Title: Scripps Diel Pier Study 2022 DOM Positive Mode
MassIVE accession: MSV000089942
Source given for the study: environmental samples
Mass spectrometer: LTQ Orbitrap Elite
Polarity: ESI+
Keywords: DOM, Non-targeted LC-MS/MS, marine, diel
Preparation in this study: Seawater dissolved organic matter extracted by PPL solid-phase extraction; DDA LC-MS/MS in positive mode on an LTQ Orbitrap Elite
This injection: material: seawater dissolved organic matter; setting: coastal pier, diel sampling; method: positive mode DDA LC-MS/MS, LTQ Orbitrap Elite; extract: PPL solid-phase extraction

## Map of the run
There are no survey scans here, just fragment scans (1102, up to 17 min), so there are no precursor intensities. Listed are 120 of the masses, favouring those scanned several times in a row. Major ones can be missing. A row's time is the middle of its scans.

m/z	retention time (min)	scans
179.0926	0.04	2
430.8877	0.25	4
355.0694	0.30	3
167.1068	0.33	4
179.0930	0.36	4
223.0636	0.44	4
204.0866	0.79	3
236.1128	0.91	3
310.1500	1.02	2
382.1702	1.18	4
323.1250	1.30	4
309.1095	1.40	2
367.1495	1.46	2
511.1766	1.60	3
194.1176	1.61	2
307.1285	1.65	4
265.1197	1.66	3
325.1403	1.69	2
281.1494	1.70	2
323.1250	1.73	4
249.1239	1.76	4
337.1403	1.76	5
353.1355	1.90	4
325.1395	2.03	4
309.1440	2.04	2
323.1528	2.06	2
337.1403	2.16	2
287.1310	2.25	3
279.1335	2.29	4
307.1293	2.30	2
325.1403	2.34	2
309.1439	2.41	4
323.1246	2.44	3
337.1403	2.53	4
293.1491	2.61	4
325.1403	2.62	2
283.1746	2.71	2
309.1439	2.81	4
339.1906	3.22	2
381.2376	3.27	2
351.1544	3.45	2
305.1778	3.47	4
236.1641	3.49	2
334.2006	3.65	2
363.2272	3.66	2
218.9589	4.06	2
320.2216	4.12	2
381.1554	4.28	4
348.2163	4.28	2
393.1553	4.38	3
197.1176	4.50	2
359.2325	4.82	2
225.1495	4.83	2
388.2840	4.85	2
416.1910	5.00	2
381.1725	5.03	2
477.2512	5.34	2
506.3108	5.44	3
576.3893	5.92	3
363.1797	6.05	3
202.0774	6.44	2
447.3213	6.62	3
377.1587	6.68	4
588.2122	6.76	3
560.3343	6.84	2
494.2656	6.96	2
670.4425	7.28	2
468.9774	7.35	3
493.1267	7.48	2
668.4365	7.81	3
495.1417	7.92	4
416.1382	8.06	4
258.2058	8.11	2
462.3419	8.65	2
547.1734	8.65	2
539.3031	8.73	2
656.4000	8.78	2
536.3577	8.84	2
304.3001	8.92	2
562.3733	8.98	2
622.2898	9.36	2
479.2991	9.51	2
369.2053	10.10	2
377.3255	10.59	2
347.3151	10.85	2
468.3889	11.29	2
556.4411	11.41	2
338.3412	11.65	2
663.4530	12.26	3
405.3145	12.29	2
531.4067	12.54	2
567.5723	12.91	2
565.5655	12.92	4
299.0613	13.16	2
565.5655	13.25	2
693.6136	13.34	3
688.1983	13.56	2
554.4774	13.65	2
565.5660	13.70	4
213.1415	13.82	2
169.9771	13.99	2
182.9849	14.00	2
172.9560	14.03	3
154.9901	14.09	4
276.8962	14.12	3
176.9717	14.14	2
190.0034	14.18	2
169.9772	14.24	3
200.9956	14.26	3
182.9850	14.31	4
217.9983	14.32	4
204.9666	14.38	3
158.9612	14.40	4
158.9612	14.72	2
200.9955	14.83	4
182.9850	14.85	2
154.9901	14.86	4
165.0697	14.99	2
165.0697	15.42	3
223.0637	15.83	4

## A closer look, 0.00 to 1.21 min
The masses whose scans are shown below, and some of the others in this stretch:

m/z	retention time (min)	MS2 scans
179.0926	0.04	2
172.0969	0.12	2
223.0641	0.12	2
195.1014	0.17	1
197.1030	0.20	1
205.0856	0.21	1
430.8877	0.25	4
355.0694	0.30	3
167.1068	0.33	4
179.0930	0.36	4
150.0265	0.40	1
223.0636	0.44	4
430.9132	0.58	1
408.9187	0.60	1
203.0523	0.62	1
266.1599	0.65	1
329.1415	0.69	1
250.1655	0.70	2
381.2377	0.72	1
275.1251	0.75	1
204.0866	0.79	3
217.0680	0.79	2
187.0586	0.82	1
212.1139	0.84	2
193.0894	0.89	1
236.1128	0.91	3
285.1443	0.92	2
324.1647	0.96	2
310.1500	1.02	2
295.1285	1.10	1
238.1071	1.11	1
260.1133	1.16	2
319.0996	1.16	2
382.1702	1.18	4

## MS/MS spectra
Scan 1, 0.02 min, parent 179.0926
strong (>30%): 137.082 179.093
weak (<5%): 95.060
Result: C8H11N4O+; most likely C8H10N4O as [M+H]+. No structure assigned.
Peaks:
95.060: C5H7N2+ (C3H4N2O lost)
137.082: C6H9N4+ (C2H2O lost)
179.093: precursor

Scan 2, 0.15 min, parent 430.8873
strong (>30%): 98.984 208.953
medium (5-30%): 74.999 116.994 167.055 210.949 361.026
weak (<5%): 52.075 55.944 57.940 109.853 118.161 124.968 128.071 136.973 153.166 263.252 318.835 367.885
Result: Reads as inorganic or metal-containing ion.

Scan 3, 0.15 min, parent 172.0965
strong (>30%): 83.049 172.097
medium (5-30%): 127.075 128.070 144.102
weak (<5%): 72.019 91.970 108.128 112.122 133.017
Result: C8H14NO3+; most likely C8H13NO3 as [M+H]+. No structure assigned.
Peaks:
83.049: C5H7O+ (C3H7NO2 lost)
127.075: C7H11O2+ (CH3NO lost)
128.070: C6H10NO2+ (C2H4O lost)
144.102: C7H14NO2+ (CO lost)
172.097: precursor
Possible structures for C8H13NO3 [M+H]+ (probability):
0.36 1,4-dioxa-8-azaspiro[4.5]decane-8-carbaldehyde, O=CN1CCC2(CC1)OCCO2
0.07 1,4-dioxa-9-azaspiro[4.5]decane-9-carbaldehyde, O=CN1CCCC2(C1)OCCO2
0.57 other

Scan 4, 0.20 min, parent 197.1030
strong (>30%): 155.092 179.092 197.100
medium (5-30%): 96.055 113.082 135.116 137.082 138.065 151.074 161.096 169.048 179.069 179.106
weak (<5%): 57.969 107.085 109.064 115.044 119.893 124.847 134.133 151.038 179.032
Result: Precursor loses H2O to 179.092, C2H2O to 155.092, C2H4O2 to 137.082. Formula candidates: C8H13N4O2+, score 0.86. If right, neutral C8H12N4O2, [M+H]+. If C8H13N4O2+: fragment formulas: 179.092 C8H11N4O+, 155.092 C6H11N4O+, 138.065 C6H8N3O+, 137.082 C6H9N4+, 113.082 C4H9N4+, 96.055 C4H6N3+. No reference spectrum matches.

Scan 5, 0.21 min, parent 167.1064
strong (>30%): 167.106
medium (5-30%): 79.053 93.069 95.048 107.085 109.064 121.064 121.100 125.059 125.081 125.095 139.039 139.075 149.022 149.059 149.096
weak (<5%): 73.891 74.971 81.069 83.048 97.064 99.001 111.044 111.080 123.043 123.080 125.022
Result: C10H15O2+; most likely C10H14O2 as [M+H]+. No structure assigned.
Peaks:
79.053: C6H7+ (C4H8O2 lost)
81.069: C6H9+ (C4H6O2 lost)
83.048: C5H7O+ (C5H8O lost)
93.069: C7H9+ (C3H6O2 lost)
95.048: C6H7O+ (C4H8O lost)
97.064: C6H9O+ (C4H6O lost)
107.085: C8H11+ (C2H4O2 lost)
109.064: C7H9O+ (C3H6O lost)
111.044: C6H7O2+ (C4H8 lost)
111.080: C7H11O+ (C3H4O lost)
121.064: C8H9O+ (C2H6O lost)
121.100: C9H13+ (CH2O2 lost)
123.043: C7H7O2+ (C3H8 lost)
123.080: C8H11O+ (C2H4O lost)
125.059: C7H9O2+ (C3H6 lost)
125.095: C8H13O+ (C2H2O lost)
139.075: C8H11O2+ (C2H4 lost)
149.096: C10H13O+ (H2O lost)
167.106: precursor

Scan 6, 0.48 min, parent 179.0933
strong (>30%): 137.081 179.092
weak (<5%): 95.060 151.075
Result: Precursor loses C2H2O to 137.081. Fragments with one fitting formula: 137.081 C6H9N4+. No confident formula. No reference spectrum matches.

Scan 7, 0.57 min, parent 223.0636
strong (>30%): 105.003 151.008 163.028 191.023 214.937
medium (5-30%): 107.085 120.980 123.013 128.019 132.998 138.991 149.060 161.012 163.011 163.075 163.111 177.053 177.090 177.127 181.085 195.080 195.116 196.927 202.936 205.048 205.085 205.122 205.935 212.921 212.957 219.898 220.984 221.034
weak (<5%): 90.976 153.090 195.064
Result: Fragments with one fitting formula: 107.085 C8H11+. No confident formula. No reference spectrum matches.

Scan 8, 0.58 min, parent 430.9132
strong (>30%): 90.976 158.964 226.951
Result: Reads as salt cluster ion.

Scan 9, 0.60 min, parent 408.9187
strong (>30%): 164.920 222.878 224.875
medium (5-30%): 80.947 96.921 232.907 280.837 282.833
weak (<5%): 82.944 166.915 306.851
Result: Reads as inorganic or metal-containing ion.

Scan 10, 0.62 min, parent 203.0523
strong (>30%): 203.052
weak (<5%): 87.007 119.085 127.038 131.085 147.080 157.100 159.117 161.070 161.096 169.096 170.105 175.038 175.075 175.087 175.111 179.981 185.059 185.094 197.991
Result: Fragments with one fitting formula: 131.085 C10H11+. No confident formula. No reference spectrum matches.

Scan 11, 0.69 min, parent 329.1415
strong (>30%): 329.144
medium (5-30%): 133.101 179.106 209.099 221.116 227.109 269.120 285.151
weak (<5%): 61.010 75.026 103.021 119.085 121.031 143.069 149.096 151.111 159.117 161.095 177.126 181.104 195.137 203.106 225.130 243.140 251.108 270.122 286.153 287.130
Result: Precursor loses CO2 to 285.151, C2H4O2 to 269.120. Formula candidates: C16H25O5S+, score 0.88. If C16H25O5S+: fragment formulas: 287.130 C14H23O4S+, 285.151 C15H25O3S+, 269.120 C14H21O3S+, 243.140 C13H23O2S+, 227.109 C12H19O2S+, 225.130 C13H21OS+, 221.116 C13H17O3+, 209.099 C12H17OS+, 203.106 C13H15O2+, 195.137 C12H19O2+, 181.104 C11H17S+, 179.106 C11H15O2+, 161.095 C11H13O+, 151.111 C10H15O+, 143.069 C7H11O3+, 133.101 C10H13+, 119.085 C9H11+, 103.021 C4H7OS+, 75.026 C3H7S+, 61.010 C2H5S+. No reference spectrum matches.

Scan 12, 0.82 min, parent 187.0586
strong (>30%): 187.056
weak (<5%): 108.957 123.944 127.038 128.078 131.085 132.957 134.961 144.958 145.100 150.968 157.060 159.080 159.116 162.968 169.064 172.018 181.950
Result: Precursor loses C2H4O2 to 127.038. Fragments with one fitting formula: 157.060 C6H9N2O3+. No confident formula. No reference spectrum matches.

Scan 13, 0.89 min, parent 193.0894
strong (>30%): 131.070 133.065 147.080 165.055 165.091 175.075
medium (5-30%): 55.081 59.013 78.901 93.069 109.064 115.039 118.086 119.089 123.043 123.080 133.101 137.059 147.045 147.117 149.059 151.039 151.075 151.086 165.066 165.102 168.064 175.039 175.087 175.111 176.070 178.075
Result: Precursor loses C2H2O3 to 119.089. Fragments with one fitting formula: 131.070 C6H11O3+, 59.013 C2H3O2+. No confident formula. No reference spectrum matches.

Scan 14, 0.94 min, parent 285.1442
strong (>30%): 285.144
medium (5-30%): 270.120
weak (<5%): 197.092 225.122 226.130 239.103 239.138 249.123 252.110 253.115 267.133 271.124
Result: Likely Palythene, CC=CNC1=C(OC)C(=NCC(=O)O)CC(O)(CO)C1 (C13H20N2O5, [M+H]+). Class: Carboxylic acids and derivatives.
Peaks:
197.092: C9H13N2O3+ (C4H8O2 lost)
225.122: C11H17N2O3+ from *N=C1CC(O)(CO)CC(NC=CC)=C1OC
226.130: C11H18N2O3+•
239.103: C11H15N2O4+ (C2H6O lost)
239.138: C12H19N2O3+ (CH2O2 lost)
249.123: C13H17N2O3+ (2 H2O lost)
252.110: C12H16N2O4+•
267.133: C13H19N2O4+ (H2O lost)
270.120: C12H18N2O5+•
285.144: precursor
Possible structures for C13H20N2O5 [M+H]+ (probability):
0.74 Palythene, CC=CNC1=C(OC)C(=NCC(=O)O)CC(O)(CO)C1
0.26 other

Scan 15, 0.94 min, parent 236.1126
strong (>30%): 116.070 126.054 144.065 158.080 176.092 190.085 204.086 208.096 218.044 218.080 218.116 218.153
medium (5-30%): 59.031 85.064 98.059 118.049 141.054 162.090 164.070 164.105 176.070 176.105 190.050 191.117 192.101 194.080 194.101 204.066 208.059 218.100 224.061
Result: The ion is C9H18NO6+. Another ion of the same compound would help confirm this.

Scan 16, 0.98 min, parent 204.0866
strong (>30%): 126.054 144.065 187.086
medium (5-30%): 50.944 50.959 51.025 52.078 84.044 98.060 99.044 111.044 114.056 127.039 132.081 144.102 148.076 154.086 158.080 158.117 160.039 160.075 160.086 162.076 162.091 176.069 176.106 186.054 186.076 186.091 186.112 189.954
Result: Precursor loses H2O to 186.076, C2H2O to 162.076, CH2O2 to 158.080, C2H4O2 to 144.065. Fragments with one fitting formula: 160.086 C9H10N3+, 158.080 C7H12NO3+, 154.086 C8H12NO2+, 144.102 C7H14NO2+, 144.065 C6H10NO3+, 127.039 C6H7O3+, 126.054 C6H8NO2+, 111.044 C6H7O2+, 99.044 C5H7O2+, 98.060 C5H8NO+, 84.044 C4H6NO+. Often a marker: 84.044 (glutamate or glutamine fragment); isomers are possible. No confident formula. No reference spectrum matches.

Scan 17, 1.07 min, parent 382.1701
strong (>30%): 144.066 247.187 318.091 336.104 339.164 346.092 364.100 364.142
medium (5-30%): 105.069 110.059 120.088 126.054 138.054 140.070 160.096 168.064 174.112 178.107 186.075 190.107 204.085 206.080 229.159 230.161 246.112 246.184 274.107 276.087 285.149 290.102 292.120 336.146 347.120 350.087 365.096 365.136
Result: Best ion formula, uncertain: C15H28NO10+. A better scan would help confirm this.

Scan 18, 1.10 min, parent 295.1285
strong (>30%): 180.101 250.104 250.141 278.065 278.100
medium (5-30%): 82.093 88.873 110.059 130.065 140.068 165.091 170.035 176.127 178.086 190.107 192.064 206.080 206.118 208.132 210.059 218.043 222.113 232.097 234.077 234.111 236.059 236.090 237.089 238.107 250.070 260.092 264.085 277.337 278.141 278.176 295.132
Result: Best ion formula, uncertain: C14H19N2O5+.

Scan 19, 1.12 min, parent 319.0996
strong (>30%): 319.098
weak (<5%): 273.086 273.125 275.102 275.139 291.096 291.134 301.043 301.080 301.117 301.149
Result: The ion is C11H20NaO9+. A better scan would help confirm this.

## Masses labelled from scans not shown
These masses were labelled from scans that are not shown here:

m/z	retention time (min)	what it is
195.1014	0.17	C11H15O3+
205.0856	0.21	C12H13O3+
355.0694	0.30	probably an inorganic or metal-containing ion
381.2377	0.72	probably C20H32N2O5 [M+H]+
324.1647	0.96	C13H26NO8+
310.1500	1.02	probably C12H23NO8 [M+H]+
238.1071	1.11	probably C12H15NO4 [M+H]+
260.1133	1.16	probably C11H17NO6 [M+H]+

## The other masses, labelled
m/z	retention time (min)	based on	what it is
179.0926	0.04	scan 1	probably C8H10N4O [M+H]+
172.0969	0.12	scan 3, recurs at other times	probably C8H13NO3 [M+H]+ (perhaps background, or a peak's tail)
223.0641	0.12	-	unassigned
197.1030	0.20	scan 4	unassigned
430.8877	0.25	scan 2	probably an inorganic or metal-containing ion
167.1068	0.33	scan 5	probably C10H14O2 [M+H]+
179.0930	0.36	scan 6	unassigned
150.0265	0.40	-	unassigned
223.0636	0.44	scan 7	unassigned
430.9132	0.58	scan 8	probably a salt cluster ion
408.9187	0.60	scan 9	probably an inorganic or metal-containing ion
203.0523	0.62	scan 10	unassigned
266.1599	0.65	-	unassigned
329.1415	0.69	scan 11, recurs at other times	unassigned (perhaps background, or a peak's tail)
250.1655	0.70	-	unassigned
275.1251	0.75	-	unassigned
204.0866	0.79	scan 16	unassigned
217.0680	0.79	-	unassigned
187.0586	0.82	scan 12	unassigned
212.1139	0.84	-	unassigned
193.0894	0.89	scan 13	unassigned
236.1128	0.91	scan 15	probably C9H18NO6+
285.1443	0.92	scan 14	likely Palythene, C13H20N2O5 [M+H]+
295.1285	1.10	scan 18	tentatively C14H19N2O5+
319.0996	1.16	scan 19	probably C11H20NaO9+
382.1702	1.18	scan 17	tentatively C15H28NO10+